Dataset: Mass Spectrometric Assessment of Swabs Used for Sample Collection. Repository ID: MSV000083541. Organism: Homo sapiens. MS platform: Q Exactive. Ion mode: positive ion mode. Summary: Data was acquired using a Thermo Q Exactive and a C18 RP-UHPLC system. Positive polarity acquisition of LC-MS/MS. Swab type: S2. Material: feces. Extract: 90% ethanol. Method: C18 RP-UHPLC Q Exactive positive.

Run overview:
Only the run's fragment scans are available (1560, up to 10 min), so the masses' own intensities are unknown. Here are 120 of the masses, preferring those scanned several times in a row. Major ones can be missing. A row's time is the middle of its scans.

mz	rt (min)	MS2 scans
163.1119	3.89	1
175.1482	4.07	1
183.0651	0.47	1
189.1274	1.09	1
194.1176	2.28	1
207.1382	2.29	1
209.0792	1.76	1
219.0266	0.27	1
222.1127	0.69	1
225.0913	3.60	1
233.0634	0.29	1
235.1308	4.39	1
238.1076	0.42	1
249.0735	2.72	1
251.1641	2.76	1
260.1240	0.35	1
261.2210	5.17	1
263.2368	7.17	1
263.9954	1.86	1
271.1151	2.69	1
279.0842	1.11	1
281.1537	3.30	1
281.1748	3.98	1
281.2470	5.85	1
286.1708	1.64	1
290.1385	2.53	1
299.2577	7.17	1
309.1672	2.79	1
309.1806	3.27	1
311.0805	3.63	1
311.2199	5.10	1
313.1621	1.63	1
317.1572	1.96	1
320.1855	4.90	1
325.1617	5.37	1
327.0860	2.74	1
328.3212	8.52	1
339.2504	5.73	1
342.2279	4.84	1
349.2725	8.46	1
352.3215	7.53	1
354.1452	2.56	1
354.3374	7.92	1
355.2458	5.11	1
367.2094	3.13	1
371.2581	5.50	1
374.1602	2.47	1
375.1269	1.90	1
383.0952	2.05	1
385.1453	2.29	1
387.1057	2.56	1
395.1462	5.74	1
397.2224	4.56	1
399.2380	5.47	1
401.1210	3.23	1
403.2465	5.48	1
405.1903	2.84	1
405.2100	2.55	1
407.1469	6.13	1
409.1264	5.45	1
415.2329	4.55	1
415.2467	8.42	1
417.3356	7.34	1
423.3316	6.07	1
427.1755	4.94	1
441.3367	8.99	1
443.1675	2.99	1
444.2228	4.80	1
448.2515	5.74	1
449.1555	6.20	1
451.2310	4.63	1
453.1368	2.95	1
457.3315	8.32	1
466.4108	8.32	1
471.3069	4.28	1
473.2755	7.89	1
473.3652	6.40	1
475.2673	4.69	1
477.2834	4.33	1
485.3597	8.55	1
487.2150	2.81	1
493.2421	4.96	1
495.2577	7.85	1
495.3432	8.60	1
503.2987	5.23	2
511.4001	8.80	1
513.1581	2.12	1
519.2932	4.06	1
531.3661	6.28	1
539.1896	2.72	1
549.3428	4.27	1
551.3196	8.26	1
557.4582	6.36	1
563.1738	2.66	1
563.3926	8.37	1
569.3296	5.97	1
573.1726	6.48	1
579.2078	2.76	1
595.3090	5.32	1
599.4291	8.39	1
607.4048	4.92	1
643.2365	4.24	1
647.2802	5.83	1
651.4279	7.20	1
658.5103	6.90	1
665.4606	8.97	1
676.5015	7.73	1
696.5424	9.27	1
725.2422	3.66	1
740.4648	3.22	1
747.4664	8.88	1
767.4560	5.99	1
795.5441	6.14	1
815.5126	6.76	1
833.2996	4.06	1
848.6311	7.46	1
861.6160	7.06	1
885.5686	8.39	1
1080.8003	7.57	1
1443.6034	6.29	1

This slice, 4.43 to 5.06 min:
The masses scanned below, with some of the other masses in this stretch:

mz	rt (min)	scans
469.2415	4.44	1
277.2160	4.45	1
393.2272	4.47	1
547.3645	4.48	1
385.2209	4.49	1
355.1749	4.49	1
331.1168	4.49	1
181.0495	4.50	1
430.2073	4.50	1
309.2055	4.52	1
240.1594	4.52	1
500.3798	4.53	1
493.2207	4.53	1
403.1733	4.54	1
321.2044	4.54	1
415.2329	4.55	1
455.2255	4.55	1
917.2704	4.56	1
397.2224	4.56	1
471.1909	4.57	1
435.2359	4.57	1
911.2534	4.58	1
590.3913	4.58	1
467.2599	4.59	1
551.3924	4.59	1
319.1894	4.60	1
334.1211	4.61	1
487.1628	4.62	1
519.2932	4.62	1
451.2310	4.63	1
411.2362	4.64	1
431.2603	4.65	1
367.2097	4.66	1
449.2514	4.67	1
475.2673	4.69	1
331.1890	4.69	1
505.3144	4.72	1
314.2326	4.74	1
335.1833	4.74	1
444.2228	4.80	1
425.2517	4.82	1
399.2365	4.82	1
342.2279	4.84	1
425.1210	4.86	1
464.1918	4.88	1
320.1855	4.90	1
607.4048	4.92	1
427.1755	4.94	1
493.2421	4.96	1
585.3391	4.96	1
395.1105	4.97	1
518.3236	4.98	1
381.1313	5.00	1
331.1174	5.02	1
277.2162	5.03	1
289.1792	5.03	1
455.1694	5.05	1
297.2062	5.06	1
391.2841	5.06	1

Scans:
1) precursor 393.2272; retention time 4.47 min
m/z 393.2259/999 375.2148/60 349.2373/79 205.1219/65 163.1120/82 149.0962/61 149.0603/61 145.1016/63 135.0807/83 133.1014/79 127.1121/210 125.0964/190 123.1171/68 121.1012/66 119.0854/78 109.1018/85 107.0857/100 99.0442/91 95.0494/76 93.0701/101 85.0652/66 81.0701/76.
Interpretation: The ion is C22H33O6+.
Annotated peaks: 81.0701 C6H9+ | 85.0652 C5H9O+ | 93.0701 C7H9+ | 95.0494 C6H7O+ | 99.0442 C5H7O2+ | 107.0857 C8H11+ | 109.1018 C8H13+ | 119.0854 C9H11+ | 121.1012 C9H13+ | 123.1171 C9H15+ | 125.0964 C8H13O+ | 127.1121 C8H15O+ | 133.1014 C10H13+ | 135.0807 C9H11O+ | 145.1016 C11H13+ | 149.0603 C9H9O2+ | 149.0962 C10H13O+ | 163.1120 C11H15O+ | 205.1219 C13H17O2+ (loss of C9H16O4) | 349.2373 C21H33O4+ (loss of CO2) | 393.2259 precursor

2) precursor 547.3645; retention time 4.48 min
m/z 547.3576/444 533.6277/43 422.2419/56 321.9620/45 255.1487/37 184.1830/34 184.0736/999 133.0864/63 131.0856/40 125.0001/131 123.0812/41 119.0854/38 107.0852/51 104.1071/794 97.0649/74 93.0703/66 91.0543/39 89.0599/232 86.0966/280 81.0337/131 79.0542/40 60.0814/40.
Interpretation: By mass alone: 133.0864 C6H13O3+, 107.0852 C8H11+, 104.1071 C5H14NO+, 97.0649 C6H9O+, 93.0703 C7H9+, 89.0599 C4H9O2+, 86.0966 C5H12N+, 81.0337 C5H5O+.

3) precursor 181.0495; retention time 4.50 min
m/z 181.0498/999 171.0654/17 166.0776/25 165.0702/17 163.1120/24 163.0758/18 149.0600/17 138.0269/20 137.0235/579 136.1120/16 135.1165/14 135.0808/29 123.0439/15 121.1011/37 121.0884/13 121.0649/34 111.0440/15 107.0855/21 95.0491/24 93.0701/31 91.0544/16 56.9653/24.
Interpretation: The ion is C9H9O4+.
Annotated peaks: 93.0701 C7H9+ (loss of C2O4) | 95.0491 C6H7O+ (loss of C3H2O3) | 137.0235 C7H5O3+ (loss of C2H4O) | 181.0498 precursor

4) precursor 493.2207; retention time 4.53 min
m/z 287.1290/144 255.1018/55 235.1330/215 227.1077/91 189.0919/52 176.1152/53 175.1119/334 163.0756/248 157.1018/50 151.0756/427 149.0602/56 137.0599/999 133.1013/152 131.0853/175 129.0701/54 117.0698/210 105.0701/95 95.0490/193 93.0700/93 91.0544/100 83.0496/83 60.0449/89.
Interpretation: Ion formula probably C29H33O7+. A better scan would help confirm this.
Annotated peaks: 83.0496 C5H7O+ | 91.0544 C7H7+ | 93.0700 C7H9+ | 95.0490 C6H7O+ | 105.0701 C8H9+ | 117.0698 C9H9+ | 129.0701 C10H9+ | 131.0853 C10H11+ | 133.1013 C10H13+ | 137.0599 C8H9O2+ | 149.0602 C9H9O2+ | 151.0756 C9H11O2+ | 157.1018 C12H13+ | 163.0756 C10H11O2+ | 175.1119 C12H15O+ | 189.0919 C12H13O2+ | 227.1077 C15H15O2+ | 235.1330 C14H19O3+ | 255.1018 C16H15O3+ | 287.1290 C17H19O4+

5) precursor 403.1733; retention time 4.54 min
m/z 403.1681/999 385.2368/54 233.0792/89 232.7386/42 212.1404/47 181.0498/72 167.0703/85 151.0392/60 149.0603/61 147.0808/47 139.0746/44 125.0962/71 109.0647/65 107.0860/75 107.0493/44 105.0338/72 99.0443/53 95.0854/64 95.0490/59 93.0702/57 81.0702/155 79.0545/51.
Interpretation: Tentative formulas, best first: C15H32O10P+ 0.10. By mass alone: 125.0962 C8H13O+, 107.0860 C8H11+, 107.0493 C7H7O+, 99.0443 C5H7O2+, 95.0854 C7H11+, 93.0702 C7H9+, 81.0702 C6H9+, 79.0545 C6H7+.

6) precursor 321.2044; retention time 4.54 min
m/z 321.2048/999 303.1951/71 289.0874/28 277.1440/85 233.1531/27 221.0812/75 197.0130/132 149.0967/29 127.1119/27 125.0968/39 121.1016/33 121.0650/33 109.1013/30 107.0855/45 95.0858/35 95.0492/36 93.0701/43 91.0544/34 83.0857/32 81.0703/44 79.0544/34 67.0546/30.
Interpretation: Neutral losses: H2O to 303.1951. By mass alone: 127.1119 C8H15O+, 125.0968 C8H13O+, 121.1016 C9H13+, 121.0650 C8H9O+, 109.1013 C8H13+, 107.0855 C8H11+, 95.0858 C7H11+, 95.0492 C6H7O+, 93.0701 C7H9+, 91.0544 C7H7+, 83.0857 C6H11+, 81.0703 C6H9+, 79.0544 C6H7+, 67.0546 C5H7+.

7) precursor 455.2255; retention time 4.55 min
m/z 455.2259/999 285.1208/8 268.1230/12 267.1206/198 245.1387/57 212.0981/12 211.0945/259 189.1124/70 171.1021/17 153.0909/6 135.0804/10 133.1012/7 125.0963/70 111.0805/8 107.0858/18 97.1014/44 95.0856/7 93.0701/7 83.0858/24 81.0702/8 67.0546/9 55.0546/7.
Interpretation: Ion formula probably C21H36NaO9+.
Annotated peaks: 83.0858 C6H11+ | 97.1014 C7H13+ | 107.0858 C8H11+ | 125.0963 C8H13O+ | 171.1021 C9H15O3+ | 189.1124 C9H17O4+ | 211.0945 C9H16NaO4+ | 245.1387 C12H21O5+ | 267.1206 C12H20NaO5+ (loss of C9H16O4) | 455.2259 precursor

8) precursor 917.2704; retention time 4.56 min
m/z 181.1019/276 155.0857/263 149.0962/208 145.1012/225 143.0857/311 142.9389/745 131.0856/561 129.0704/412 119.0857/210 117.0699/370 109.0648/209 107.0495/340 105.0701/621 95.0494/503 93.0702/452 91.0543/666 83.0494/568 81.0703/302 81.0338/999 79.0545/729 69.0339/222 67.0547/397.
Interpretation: By mass alone: 155.0857 C12H11+, 149.0962 C10H13O+, 145.1012 C11H13+, 143.0857 C11H11+, 131.0856 C10H11+, 129.0704 C10H9+, 119.0857 C9H11+, 117.0699 C9H9+, 107.0495 C7H7O+, 105.0701 C8H9+, 95.0494 C6H7O+, 93.0702 C7H9+, 91.0543 C7H7+, 83.0494 C5H7O+, 81.0703 C6H9+, 81.0338 C5H5O+, 79.0545 C6H7+, 69.0339 C4H5O+, 67.0547 C5H7+.

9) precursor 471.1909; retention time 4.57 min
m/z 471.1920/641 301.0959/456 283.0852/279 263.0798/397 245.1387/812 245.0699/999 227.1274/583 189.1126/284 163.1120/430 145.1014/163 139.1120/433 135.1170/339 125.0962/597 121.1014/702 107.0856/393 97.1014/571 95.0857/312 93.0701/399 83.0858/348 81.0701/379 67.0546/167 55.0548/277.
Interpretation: Tentative formulas, best first: C28H27N2O5+ 0.38. By mass alone: 163.1120 C11H15O+, 145.1014 C11H13+, 139.1120 C9H15O+, 135.1170 C10H15+, 125.0962 C8H13O+, 121.1014 C9H13+, 107.0856 C8H11+, 97.1014 C7H13+, 95.0857 C7H11+, 93.0701 C7H9+, 83.0858 C6H11+, 81.0701 C6H9+, 67.0546 C5H7+, 55.0548 C4H7+.

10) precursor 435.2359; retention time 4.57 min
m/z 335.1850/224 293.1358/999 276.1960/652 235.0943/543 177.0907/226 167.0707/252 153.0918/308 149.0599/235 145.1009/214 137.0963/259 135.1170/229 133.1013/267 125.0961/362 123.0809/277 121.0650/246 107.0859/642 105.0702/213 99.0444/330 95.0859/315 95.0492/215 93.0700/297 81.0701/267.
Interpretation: By mass alone: 153.0918 C9H13O2+, 145.1009 C11H13+, 137.0963 C9H13O+, 135.1170 C10H15+, 133.1013 C10H13+, 123.0809 C8H11O+, 121.0650 C8H9O+, 107.0859 C8H11+, 105.0702 C8H9+, 99.0444 C5H7O2+, 95.0859 C7H11+, 95.0492 C6H7O+, 93.0700 C7H9+, 81.0701 C6H9+.

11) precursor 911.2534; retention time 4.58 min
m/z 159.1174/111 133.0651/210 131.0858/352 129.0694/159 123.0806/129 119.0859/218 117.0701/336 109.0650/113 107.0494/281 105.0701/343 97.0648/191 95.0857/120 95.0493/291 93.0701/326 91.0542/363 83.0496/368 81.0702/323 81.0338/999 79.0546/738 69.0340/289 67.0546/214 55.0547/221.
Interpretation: By mass alone: 159.1174 C12H15+, 131.0858 C10H11+, 129.0694 C10H9+, 123.0806 C8H11O+, 119.0859 C9H11+, 117.0701 C9H9+, 109.0650 C7H9O+, 107.0494 C7H7O+, 105.0701 C8H9+, 97.0648 C6H9O+, 95.0857 C7H11+, 95.0493 C6H7O+, 93.0701 C7H9+, 91.0542 C7H7+, 83.0496 C5H7O+, 81.0702 C6H9+, 81.0338 C5H5O+, 79.0546 C6H7+, 69.0340 C4H5O+, 67.0546 C5H7+, 55.0547 C4H7+.

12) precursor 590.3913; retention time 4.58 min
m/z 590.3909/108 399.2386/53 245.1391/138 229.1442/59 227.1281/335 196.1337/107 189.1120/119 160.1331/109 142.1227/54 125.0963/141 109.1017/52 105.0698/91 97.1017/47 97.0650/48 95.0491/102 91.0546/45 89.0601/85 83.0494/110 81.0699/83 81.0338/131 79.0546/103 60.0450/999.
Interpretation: Tentative formulas, best first: C30H56NO10+ 0.41. By mass alone: 125.0963 C8H13O+, 109.1017 C8H13+, 105.0698 C8H9+, 89.0601 C4H9O2+, 83.0494 C5H7O+, 81.0699 C6H9+, 81.0338 C5H5O+, 79.0546 C6H7+, 60.0450 C2H6NO+.

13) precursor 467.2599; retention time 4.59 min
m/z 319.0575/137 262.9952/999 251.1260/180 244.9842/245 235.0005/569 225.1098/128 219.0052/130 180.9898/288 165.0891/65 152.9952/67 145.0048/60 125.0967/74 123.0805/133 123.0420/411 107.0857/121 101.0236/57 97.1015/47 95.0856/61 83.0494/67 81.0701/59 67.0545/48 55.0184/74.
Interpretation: Ion formula probably C20H39N2O10+. This ion alone may not settle the call. Some main peaks are unassigned, so the spectrum may be mixed.

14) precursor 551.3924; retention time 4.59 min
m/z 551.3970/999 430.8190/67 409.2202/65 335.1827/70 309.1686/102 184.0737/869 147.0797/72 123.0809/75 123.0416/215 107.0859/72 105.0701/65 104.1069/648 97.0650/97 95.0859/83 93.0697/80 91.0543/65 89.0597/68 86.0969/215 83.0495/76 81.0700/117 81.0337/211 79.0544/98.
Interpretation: By mass alone: 123.0809 C8H11O+, 107.0859 C8H11+, 105.0701 C8H9+, 104.1069 C5H14NO+, 97.0650 C6H9O+, 95.0859 C7H11+, 93.0697 C7H9+, 91.0543 C7H7+, 89.0597 C4H9O2+, 86.0969 C5H12N+, 83.0495 C5H7O+, 81.0700 C6H9+, 81.0337 C5H5O+, 79.0544 C6H7+.

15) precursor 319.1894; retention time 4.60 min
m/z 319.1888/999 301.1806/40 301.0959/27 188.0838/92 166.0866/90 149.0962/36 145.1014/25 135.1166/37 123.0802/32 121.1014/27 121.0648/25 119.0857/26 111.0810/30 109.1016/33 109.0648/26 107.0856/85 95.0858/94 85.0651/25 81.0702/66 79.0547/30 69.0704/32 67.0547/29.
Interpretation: By mass alone: 145.1014 C11H13+, 135.1166 C10H15+, 121.1014 C9H13+, 119.0857 C9H11+, 111.0810 C7H11O+, 109.1016 C8H13+, 109.0648 C7H9O+, 107.0856 C8H11+, 95.0858 C7H11+, 85.0651 C5H9O+, 81.0702 C6H9+, 79.0547 C6H7+, 69.0704 C5H9+, 67.0547 C5H7+.

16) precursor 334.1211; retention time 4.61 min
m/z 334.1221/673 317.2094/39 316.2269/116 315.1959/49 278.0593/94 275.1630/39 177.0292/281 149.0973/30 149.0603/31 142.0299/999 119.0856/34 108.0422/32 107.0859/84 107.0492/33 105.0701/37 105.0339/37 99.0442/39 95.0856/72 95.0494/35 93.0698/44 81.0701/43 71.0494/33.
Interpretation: By mass alone: 107.0859 C8H11+, 95.0856 C7H11+.

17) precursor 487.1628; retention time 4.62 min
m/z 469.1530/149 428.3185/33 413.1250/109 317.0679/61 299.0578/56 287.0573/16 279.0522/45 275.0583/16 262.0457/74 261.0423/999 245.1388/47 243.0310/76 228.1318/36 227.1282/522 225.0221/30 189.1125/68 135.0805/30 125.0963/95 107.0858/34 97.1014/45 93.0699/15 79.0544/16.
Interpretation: Neutral losses: H2O to 469.1530. By mass alone: 125.0963 C8H13O+.

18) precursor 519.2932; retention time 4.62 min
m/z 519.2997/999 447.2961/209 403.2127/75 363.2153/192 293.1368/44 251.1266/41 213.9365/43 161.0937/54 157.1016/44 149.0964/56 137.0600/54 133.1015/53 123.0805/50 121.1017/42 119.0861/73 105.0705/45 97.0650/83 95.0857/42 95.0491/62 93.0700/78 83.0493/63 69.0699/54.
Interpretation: Tentative formulas, best first: C27H44NaO8+ 0.12. By mass alone: 157.1016 C12H13+, 149.0964 C10H13O+, 133.1015 C10H13+, 121.1017 C9H13+, 119.0861 C9H11+, 105.0705 C8H9+, 97.0650 C6H9O+, 95.0857 C7H11+, 93.0700 C7H9+, 83.0493 C5H7O+, 69.0699 C5H9+.

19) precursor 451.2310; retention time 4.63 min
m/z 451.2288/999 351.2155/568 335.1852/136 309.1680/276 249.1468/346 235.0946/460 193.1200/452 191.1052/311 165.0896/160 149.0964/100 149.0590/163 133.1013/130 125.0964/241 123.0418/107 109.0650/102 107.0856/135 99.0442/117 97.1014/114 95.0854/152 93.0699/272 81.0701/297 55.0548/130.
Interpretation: By mass alone: 149.0964 C10H13O+, 133.1013 C10H13+, 125.0964 C8H13O+, 109.0650 C7H9O+, 107.0856 C8H11+, 99.0442 C5H7O2+, 97.1014 C7H13+, 95.0854 C7H11+, 93.0699 C7H9+, 81.0701 C6H9+, 55.0548 C4H7+.

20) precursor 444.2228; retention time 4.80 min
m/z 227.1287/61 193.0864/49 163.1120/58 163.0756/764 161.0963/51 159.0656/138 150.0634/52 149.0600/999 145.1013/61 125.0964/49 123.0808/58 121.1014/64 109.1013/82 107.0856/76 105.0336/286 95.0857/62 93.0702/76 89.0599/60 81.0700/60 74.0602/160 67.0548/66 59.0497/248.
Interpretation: Ion C21H34NO9+, likely [M+NH4]+ of C21H30O9; structure open. Likely class: Benzene and substituted derivatives.
Annotated peaks: 59.0497 C3H7O+ | 67.0548 C5H7+ | 81.0700 C6H9+ | 89.0599 C4H9O2+ | 93.0702 C7H9+ | 95.0857 C7H11+ | 105.0336 C7H5O+ | 107.0856 C8H11+ | 109.1013 C8H13+ | 121.1014 C9H13+ | 123.0808 C8H11O+ | 125.0964 C8H13O+ | 145.1013 C11H13+ | 149.0600 C9H9O2+ | 159.0656 C7H11O4+ | 161.0963 C11H13O+ | 163.0756 C10H11O2+ | 163.1120 C11H15O+ | 193.0864 C11H13O3+ | 227.1287 C12H19O4+

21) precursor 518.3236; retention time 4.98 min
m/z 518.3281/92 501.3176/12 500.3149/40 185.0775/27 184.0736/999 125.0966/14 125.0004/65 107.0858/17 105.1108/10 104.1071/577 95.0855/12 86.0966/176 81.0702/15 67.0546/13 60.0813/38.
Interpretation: Level 3: LPC 18:3 | C26H48NO7P | [M+H]+.
Annotated peaks: 86.0966 C5H12N+ | 104.1071 C5H14NO+ | 125.0004 C2H6O4P+ | 184.0736 C5H15NO4P+ | 518.3281 precursor

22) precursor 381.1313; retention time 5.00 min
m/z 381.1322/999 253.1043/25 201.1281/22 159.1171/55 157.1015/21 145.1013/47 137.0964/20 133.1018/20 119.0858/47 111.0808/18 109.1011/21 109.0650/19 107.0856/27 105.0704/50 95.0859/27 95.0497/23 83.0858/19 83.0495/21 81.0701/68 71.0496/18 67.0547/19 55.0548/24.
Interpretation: Ion formula probably C20H22NaO6+.
Annotated peaks: 55.0548 C4H7+ | 67.0547 C5H7+ | 71.0496 C4H7O+ | 81.0701 C6H9+ | 83.0495 C5H7O+ | 83.0858 C6H11+ | 95.0497 C6H7O+ | 95.0859 C7H11+ | 105.0704 C8H9+ | 107.0856 C8H11+ | 109.0650 C7H9O+ | 109.1011 C8H13+ | 111.0808 C7H11O+ | 119.0858 C9H11+ | 133.1018 C10H13+ | 137.0964 C9H13O+ | 145.1013 C11H13+ | 157.1015 C12H13+ | 159.1171 C12H15+ | 201.1281 C14H17O+ (loss of C6H5NaO5) | 381.1322 precursor
Ranked candidates for C20H22O6 [M+Na]+: 0.13 pinoresinol, COc1cc(C2OCC3C(c4ccc(O)c(OC)c4)OCC23)ccc1O | 0.87 something else

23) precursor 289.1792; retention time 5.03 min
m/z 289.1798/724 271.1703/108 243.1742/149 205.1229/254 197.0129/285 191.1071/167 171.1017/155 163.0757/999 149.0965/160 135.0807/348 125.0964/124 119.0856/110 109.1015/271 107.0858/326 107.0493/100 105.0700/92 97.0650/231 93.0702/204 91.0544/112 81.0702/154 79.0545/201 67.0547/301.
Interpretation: The ion is C18H25O3+.
Annotated peaks: 67.0547 C5H7+ | 79.0545 C6H7+ | 81.0702 C6H9+ | 91.0544 C7H7+ (loss of C11H18O3) | 93.0702 C7H9+ (loss of C11H16O3) | 97.0650 C6H9O+ (loss of C12H16O2) | 105.0700 C8H9+ (loss of C10H16O3) | 107.0493 C7H7O+ (loss of C11H18O2) | 107.0858 C8H11+ (loss of C10H14O3) | 109.1015 C8H13+ (loss of C10H12O3) | 119.0856 C9H11+ (loss of C9H14O3) | 125.0964 C8H13O+ (loss of C10H12O2) | 135.0807 C9H11O+ (loss of C9H14O2) | 149.0965 C10H13O+ (loss of C8H12O2) | 163.0757 C10H11O2+ (loss of C8H14O) | 171.1017 C9H15O3+ (loss of C9H10) | 191.1071 C12H15O2+ (loss of C6H10O) | 205.1229 C13H17O2+ (loss of C5H8O) | 243.1742 C17H23O+ (loss of CH2O2) | 271.1703 C18H23O2+ (loss of H2O) | 289.1798 precursor

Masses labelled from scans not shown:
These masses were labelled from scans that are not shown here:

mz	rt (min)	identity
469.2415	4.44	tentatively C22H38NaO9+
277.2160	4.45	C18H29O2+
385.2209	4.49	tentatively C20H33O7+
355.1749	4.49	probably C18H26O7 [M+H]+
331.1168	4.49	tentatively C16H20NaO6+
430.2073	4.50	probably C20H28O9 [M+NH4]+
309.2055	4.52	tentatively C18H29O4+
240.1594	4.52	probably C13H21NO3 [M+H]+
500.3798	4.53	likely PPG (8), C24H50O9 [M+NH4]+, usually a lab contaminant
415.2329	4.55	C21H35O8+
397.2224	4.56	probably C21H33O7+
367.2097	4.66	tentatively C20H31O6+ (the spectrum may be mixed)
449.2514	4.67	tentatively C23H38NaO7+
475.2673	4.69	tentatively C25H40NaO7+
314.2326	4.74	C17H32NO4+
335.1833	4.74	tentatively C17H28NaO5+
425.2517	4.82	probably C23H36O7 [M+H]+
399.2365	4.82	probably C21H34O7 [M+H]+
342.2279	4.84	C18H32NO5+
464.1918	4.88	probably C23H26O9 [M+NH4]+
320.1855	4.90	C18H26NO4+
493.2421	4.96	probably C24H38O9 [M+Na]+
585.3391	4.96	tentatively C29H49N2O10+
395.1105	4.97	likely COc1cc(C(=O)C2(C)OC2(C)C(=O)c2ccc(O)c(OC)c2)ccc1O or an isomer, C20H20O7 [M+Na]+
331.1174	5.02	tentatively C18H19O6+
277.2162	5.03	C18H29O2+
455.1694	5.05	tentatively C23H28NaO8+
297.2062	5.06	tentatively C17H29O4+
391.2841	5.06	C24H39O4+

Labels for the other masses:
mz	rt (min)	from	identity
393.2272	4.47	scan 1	C22H33O6+
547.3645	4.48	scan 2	unknown
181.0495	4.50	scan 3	C9H9O4+
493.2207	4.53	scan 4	tentatively C29H33O7+
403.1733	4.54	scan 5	unknown
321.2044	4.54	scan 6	unknown
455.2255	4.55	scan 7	tentatively C21H36NaO9+
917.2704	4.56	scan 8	unknown
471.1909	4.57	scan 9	unknown
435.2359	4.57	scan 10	unknown
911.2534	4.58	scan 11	unknown
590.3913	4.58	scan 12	unknown
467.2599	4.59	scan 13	tentatively C20H39N2O10+ (the spectrum may be mixed)
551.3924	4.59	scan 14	unknown
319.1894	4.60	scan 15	unknown
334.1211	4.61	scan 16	unknown
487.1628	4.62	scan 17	unknown
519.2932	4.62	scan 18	unknown
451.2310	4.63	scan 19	unknown
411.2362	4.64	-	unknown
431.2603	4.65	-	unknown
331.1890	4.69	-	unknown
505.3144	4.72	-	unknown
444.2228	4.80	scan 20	probably C21H30O9 [M+NH4]+
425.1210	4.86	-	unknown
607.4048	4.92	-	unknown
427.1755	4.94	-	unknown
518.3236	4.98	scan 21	LPC 18:3, C26H48NO7P [M+H]+
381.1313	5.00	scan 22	tentatively C20H22NaO6+
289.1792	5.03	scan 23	C18H25O3+